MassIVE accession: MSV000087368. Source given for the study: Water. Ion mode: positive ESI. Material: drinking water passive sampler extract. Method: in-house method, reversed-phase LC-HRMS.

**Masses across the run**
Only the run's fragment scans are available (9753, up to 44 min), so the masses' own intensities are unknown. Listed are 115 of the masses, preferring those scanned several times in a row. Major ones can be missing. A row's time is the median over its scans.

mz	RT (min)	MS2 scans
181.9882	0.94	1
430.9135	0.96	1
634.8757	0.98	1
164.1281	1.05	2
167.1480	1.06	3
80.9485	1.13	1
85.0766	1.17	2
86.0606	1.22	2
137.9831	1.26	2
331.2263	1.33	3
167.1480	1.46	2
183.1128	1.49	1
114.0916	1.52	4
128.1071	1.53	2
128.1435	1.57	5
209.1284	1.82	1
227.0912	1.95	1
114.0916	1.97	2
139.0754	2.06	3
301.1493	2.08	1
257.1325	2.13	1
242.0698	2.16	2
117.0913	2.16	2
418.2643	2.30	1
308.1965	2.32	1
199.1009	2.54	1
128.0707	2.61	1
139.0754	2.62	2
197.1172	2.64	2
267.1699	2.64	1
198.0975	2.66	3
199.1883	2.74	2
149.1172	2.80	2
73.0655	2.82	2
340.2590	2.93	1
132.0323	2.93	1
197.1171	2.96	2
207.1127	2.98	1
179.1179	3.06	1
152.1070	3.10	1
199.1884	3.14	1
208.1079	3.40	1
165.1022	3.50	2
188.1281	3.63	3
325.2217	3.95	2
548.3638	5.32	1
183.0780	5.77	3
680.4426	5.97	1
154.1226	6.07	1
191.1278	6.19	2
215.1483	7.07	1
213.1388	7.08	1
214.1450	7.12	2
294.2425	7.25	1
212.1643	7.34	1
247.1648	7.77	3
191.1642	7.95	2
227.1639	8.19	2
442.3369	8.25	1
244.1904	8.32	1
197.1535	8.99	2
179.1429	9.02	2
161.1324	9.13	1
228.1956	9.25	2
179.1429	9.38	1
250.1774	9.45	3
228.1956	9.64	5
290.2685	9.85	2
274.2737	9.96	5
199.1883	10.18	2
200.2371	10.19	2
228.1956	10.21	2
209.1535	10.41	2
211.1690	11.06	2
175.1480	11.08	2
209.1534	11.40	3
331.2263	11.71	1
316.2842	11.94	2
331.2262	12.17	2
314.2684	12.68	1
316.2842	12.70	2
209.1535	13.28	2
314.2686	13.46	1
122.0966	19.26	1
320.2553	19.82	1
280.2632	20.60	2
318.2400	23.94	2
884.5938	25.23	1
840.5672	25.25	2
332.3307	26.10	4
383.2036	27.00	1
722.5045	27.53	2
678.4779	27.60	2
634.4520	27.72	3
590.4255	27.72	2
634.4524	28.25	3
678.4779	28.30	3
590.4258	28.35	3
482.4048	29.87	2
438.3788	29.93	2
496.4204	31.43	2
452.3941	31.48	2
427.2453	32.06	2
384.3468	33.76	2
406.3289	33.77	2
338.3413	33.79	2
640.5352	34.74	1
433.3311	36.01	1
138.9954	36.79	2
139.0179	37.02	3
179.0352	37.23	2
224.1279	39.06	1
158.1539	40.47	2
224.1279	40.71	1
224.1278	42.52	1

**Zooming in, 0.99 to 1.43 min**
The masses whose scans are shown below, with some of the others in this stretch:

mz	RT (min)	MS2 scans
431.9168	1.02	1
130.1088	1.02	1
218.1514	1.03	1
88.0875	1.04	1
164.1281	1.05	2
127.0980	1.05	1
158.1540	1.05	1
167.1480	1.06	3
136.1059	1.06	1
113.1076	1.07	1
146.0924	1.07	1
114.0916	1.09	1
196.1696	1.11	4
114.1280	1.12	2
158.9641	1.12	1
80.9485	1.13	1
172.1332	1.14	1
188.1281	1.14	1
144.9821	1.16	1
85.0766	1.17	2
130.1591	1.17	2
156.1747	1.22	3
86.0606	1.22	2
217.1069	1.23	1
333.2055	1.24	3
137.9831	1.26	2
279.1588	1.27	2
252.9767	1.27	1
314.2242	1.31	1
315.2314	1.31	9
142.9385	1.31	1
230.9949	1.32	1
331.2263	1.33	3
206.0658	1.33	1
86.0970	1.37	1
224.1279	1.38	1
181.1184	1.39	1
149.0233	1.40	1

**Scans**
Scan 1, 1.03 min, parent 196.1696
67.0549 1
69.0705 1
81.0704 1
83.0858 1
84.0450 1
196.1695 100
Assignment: Composition C12H22NO+; not identified further. Estimated probability 0.99.
Annotated peaks:
  67.0549: C5H7+
  69.0705: C5H9+
  81.0704: C6H9+
  83.0858: C6H11+
  84.0450: C4H6NO+
  196.1695: C12H22NO+ (precursor)
Possible structures for C12H21NO [M+H]+ (probability):
  N-prop-2-ynylnonanamide, C#CCNC(=O)CCCCCCCC, p=22%
  CCCCCC=CCC1CCC(=O)N1 (in silico), p=3%
  not listed, p=75%

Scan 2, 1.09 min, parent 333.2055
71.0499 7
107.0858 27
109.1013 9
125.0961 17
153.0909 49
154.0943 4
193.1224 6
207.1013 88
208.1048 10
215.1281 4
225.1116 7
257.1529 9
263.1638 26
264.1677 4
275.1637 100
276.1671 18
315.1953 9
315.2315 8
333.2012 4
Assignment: [M+H]+ of C20H28O4; a weak lead is Cannabichromanon, CCCCCc1cc(O)c2c(c1)OC(C)(C)C(CCC(C)=O)C2=O or something close to it. Estimated probability 0.52. Likely class: Benzopyrans.
Annotated peaks:
  71.0499: C4H7O+
  107.0858: C8H11+
  109.1013: C8H13+
  125.0961: C8H13O+
  153.0909: C9H13O2+
  193.1224: C12H17O2+
  207.1013: C12H15O3+
  215.1281: C11H19O4+
  225.1116: C12H17O4+
  257.1529: C17H21O2+
  263.1638: C16H23O3+
  275.1637: C17H23O3+
  315.1953: C20H27O3+
Possible structures for C20H28O4 [M+H]+ (probability):
  Cannabichromanon, CCCCCc1cc(O)c2c(c1)OC(C)(C)C(CCC(C)=O)C2=O, p=47%
  not listed, p=53%

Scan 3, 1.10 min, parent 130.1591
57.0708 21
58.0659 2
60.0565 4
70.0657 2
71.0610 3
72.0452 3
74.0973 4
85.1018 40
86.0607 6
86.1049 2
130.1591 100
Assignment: Composition C8H20N+; not identified further. Estimated probability 0.97. Likely class: Organonitrogen compounds.
Annotated peaks:
  57.0708: C4H9+
  58.0659: C3H8N+
  74.0973: C4H12N+
  85.1018: C6H13+
  130.1591: C8H20N+ (precursor)

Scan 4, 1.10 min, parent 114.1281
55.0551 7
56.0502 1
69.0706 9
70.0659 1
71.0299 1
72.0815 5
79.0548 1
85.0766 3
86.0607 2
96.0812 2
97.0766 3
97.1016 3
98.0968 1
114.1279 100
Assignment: Ion C7H16N+, likely [M+H]+ of C7H15N; structure open. Estimated probability 0.95.
Annotated peaks:
  55.0551: C4H7+
  56.0502: C3H6N+
  69.0706: C5H9+
  70.0659: C4H8N+
  72.0815: C4H10N+
  97.1016: C7H13+
  98.0968: C6H12N+
  114.1279: C7H16N+ (precursor)
Possible structures for C7H15N [M+H]+ (probability):
  Azocane, C1CCCNCCC1, p=18%
  hept-6-en-1-amine, C=CCCCCCN, p=6%
  not listed, p=76%

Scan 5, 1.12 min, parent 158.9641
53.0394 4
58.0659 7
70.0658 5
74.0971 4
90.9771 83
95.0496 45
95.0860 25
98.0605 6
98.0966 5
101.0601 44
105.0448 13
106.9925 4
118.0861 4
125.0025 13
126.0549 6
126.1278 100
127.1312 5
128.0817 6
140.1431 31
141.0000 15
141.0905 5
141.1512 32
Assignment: Formula: undetermined. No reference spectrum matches.

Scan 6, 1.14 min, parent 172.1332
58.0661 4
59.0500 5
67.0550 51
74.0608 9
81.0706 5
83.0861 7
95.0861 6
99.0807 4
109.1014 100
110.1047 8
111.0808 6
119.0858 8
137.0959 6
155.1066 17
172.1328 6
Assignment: Composition C9H18NO2+; not identified further. Estimated probability 1.00.
Annotated peaks:
  59.0500: C3H7O+
  67.0550: C5H7+
  81.0706: C6H9+
  83.0861: C6H11+
  95.0861: C7H11+
  99.0807: C6H11O+
  109.1014: C8H13+
  111.0808: C7H11O+
  119.0858: C9H11+
  137.0959: C9H13O+
  155.1066: C9H15O2+
  172.1328: C9H18NO2+ (precursor)

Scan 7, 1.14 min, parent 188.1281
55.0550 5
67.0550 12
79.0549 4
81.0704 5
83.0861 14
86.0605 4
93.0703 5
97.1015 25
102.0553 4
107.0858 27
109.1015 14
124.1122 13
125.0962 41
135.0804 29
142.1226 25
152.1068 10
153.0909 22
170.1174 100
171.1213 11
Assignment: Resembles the [M+H]+ spectrum of Azelaic acid (O=C(O)CCCCCCCC(=O)O, m/z 189.1121); the precursor differs by +HN -O. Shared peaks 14, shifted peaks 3. So [M+H]+ of C9H17NO3. Treat the relationship as a lead only.
Annotated peaks:
  55.0550: C4H7+
  67.0550: C5H7+
  79.0549: C6H7+
  81.0704: C6H9+
  83.0861: C6H11+
  93.0703: C7H9+
  97.1015: C7H13+
  107.0858: C8H11+
  109.1015: C8H13+
  124.1122: C8H14N+
  125.0962: C8H13O+
  135.0804: C9H11O+
  142.1226: C8H16NO+
  152.1068: C9H14NO+
  153.0909: C9H13O2+
  170.1174: C9H16NO2+

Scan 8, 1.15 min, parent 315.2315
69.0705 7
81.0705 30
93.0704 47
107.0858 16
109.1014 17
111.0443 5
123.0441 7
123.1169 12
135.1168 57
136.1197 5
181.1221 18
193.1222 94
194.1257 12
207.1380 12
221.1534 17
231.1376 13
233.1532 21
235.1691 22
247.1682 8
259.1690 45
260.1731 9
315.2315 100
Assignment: Ion C21H31O2+, likely [M+H]+ of C21H30O2; structure open. Estimated probability 0.95.
Annotated peaks:
  69.0705: C5H9+
  81.0705: C6H9+
  93.0704: C7H9+
  107.0858: C8H11+
  109.1014: C8H13+
  111.0443: C6H7O2+
  123.0441: C7H7O2+
  123.1169: C9H15+
  135.1168: C10H15+
  181.1221: C11H17O2+
  193.1222: C12H17O2+
  207.1380: C13H19O2+
  221.1534: C14H21O2+
  231.1376: C15H19O2+
  233.1532: C15H21O2+
  235.1691: C15H23O2+
  247.1682: C16H23O2+
  259.1690: C17H23O2+
  315.2315: C21H31O2+ (precursor)
Possible structures for C21H30O2 [M+H]+ (probability):
  delta9-Tetrahydrocannabinol, CCCCCc1cc(O)c2c(c1)OC(C)(C)C1CCC(C)=CC21, p=21%
  Cannabidiol, C=C(C)C1CCC(C)=CC1c1c(O)cc(CCCCC)cc1O, p=19%
  Isotetrahydrocannabinol, C=C(C)C1CCC2(C)CC1c1c(O)cc(CCCCC)cc1O2, p=4%
  C=C(C)C1CCC=C(C)C1c1c(O)cc(CCCCC)cc1O, p=4%
  CC=CC1CCC(C)=CC1c1c(O)cc(CCCCC)cc1O, p=4%
  not listed, p=48%

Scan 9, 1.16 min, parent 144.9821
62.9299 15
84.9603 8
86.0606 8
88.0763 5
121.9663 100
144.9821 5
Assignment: Reads as iron adduct ion (FeC3H7NO2+). Estimated probability 0.97.

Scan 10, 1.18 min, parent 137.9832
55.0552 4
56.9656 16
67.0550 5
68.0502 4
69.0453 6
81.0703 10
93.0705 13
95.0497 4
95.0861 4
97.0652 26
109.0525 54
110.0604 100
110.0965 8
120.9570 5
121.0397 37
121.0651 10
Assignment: Formula: undetermined. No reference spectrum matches.

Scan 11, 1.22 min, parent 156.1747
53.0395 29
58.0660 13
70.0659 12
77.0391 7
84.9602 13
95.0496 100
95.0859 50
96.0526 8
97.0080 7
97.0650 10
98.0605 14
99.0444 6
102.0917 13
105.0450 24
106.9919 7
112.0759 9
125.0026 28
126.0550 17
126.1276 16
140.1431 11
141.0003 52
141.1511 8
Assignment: Ion C10H22N+, likely [M+NH4]+ of C10H18; structure open. Some main peaks are unassigned, so the spectrum may be mixed.

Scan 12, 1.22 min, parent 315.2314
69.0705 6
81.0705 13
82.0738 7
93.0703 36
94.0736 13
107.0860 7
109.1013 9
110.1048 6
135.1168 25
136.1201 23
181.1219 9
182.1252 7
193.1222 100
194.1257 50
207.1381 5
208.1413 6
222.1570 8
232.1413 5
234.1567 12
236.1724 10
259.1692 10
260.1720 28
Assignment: Low-mass fragments fit 135.1168 C10H15+, 109.1013 C8H13+, 93.0703 C7H9+. Formula: undetermined. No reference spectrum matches.

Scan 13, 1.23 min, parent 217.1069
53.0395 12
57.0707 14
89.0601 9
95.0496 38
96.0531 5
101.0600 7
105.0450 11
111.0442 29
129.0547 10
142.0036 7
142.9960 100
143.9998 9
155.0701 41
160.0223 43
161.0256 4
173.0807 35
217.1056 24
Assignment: Ion formula probably C10H17O5+. Estimated probability 0.52.
Annotated peaks:
  53.0395: C4H5+
  57.0707: C4H9+
  89.0601: C4H9O2+
  95.0496: C6H7O+
  101.0600: C5H9O2+
  111.0442: C6H7O2+
  129.0547: C6H9O3+
  155.0701: C8H11O3+
  173.0807: C8H13O4+
  217.1056: C10H17O5+ (precursor)

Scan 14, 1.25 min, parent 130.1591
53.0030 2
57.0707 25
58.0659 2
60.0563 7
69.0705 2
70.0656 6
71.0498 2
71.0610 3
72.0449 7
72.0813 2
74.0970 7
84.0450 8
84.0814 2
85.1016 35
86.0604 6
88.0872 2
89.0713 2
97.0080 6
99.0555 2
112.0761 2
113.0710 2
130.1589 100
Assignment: Ion formula probably C8H20N+. This scan alone may not settle the call. Estimated probability 0.85.
Annotated peaks:
  57.0707: C4H9+
  58.0659: C3H8N+
  69.0705: C5H9+
  72.0813: C4H10N+
  74.0970: C4H12N+
  85.1016: C6H13+
  130.1589: C8H20N+ (precursor)

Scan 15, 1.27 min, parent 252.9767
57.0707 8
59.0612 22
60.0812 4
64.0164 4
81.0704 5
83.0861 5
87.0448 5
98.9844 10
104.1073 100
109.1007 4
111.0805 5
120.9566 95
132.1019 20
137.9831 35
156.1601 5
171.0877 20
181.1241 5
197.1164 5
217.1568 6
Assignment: Formula: undetermined. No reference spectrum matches.

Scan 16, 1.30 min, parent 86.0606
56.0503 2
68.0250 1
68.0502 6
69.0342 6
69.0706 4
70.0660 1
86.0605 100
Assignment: Ion C4H8NO+, likely [M+H]+ of C4H7NO; structure open. Estimated probability 0.78.
Annotated peaks:
  56.0503: C3H6N+
  68.0502: C4H6N+
  69.0342: C4H5O+
  86.0605: C4H8NO+ (precursor)

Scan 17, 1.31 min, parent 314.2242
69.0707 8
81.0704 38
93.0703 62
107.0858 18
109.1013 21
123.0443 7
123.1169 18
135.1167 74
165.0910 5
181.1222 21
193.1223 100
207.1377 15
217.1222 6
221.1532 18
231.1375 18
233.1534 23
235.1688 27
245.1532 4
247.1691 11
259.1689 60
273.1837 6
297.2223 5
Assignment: Low-mass fragments fit 135.1167 C10H15+, 123.1169 C9H15+, 109.1013 C8H13+, 107.0858 C8H11+, 93.0703 C7H9+. Formula: undetermined. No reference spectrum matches.

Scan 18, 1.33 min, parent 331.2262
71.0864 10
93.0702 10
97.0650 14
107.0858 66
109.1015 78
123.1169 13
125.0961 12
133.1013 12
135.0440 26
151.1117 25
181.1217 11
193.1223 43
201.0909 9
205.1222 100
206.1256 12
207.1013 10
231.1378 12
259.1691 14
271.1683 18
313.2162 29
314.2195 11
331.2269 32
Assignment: Composition C21H31O3+; not identified further. Estimated probability 1.00.
Annotated peaks:
  71.0864: C5H11+
  93.0702: C7H9+
  97.0650: C6H9O+
  107.0858: C8H11+
  109.1015: C8H13+
  123.1169: C9H15+
  125.0961: C8H13O+
  133.1013: C10H13+
  135.0440: C8H7O2+
  151.1117: C10H15O+
  181.1217: C11H17O2+
  193.1223: C12H17O2+
  201.0909: C13H13O2+
  205.1222: C13H17O2+
  207.1013: C12H15O3+
  231.1378: C15H19O2+
  259.1691: C17H23O2+
  271.1683: C18H23O2+
  313.2162: C21H29O2+
  331.2269: C21H31O3+ (precursor)

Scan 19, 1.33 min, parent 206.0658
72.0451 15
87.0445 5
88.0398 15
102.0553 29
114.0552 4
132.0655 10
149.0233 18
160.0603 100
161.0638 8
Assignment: Ion C7H12NO6+, likely [M+H]+ of C7H11NO6; structure open. Estimated probability 0.99. Likely class: Carboxylic acids and derivatives.
Annotated peaks:
  72.0451: C3H6NO+
  87.0445: C4H7O2+
  88.0398: C3H6NO2+
  102.0553: C4H8NO2+
  114.0552: C5H8NO2+
  132.0655: C5H10NO3+
  160.0603: C6H10NO4+
Possible structures for C7H11NO6 [M+H]+ (probability):
  2-[bis(carboxymethyl)amino]propanoic acid, CC(C(=O)O)N(CC(=O)O)CC(=O)O, p=18%
  CC(=CN(CC(=O)O)CC(=O)O)OO, p=4%
  not listed, p=78%

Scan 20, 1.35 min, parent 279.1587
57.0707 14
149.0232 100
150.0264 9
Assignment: [M+H]+ of C16H22O4; a weak lead is Dibutyl phthalate, CCCCOC(=O)c1ccccc1C(=O)OCCCC or something close to it. Estimated probability 0.64. Likely class: Benzene and substituted derivatives. This scan alone may not settle the call.
Annotated peaks:
  57.0707: C4H9+
  149.0232: C8H5O3+

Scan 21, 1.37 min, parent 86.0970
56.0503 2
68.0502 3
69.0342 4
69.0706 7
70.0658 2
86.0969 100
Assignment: Ion formula probably C5H12N+. Estimated probability 0.74.
Annotated peaks:
  56.0503: C3H6N+
  69.0706: C5H9+
  70.0658: C4H8N+
  86.0969: C5H12N+ (precursor)
Possible structures (probability):
  Piperidine, C1CCNCC1 as [M+H]+, p=14%
  methyl-methylidene-propan-2-ylazanium, C=[N+](C)C(C)C as [M]+, p=8%
  2-methylbutan-1-imine, CCC(C)C=N as [M+H]+, p=3%
  not listed, p=75%

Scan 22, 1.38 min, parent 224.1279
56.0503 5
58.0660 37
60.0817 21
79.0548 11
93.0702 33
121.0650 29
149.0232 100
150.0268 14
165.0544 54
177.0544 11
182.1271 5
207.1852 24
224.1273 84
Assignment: Ion formula probably C12H18NO3+. Estimated probability 0.55.
Annotated peaks:
  56.0503: C3H6N+
  58.0660: C3H8N+
  60.0817: C3H10N+
  79.0548: C6H7+
  93.0702: C7H9+
  121.0650: C8H9O+
  165.0544: C9H9O3+
  224.1273: C12H18NO3+ (precursor)

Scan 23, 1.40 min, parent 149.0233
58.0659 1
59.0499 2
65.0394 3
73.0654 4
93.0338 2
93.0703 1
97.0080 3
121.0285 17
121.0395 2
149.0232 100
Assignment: Composition C8H5O3+; not identified further. Estimated probability 1.00.
Annotated peaks:
  65.0394: C5H5+
  93.0338: C6H5O+
  121.0285: C7H5O2+
  149.0232: C8H5O3+ (precursor)

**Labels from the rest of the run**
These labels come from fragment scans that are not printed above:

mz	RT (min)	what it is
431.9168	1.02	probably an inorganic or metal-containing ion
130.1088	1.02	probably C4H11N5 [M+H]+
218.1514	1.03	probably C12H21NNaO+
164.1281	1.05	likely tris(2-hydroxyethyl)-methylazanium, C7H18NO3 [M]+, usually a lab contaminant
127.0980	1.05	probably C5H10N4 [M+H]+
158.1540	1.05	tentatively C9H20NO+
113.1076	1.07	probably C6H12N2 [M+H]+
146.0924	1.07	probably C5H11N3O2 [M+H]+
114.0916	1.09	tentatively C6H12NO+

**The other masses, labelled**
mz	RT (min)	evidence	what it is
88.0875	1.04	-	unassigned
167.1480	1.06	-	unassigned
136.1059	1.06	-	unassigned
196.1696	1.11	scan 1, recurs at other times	C12H22NO+ (perhaps background, or a peak's tail)
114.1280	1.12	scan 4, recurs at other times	probably C7H15N [M+H]+ (perhaps background, or a peak's tail)
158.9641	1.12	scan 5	unassigned
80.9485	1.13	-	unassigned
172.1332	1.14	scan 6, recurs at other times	C9H18NO2+ (perhaps background, or a peak's tail)
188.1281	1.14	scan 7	probably C9H17NO3 [M+H]+
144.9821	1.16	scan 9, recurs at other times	probably an iron adduct ion (perhaps background, or a peak's tail)
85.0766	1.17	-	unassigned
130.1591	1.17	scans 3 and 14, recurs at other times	C8H20N+ (perhaps background, or a peak's tail)
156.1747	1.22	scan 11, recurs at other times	probably C10H18 [M+NH4]+ (the spectrum may be mixed) (perhaps background, or a peak's tail)
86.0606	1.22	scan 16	probably C4H7NO [M+H]+
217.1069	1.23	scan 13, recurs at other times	tentatively C10H17O5+ (perhaps background, or a peak's tail)
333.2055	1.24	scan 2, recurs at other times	tentatively Cannabichromanon or an isomer, C20H28O4 [M+H]+ (perhaps background, or a peak's tail)
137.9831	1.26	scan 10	unassigned
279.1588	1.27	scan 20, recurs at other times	tentatively Dibutyl phthalate or an isomer, C16H22O4 [M+H]+, usually a lab contaminant (perhaps background, or a peak's tail)
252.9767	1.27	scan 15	unassigned
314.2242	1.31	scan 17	unassigned
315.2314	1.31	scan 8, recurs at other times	probably C21H30O2 [M+H]+ (perhaps background, or a peak's tail)
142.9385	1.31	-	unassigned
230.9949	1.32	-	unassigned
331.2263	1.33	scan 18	C21H31O3+
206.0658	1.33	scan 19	probably C7H11NO6 [M+H]+
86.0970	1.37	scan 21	tentatively C5H12N+
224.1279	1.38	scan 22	tentatively C12H18NO3+
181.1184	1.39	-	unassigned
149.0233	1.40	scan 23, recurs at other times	C8H5O3+ (perhaps background, or a peak's tail)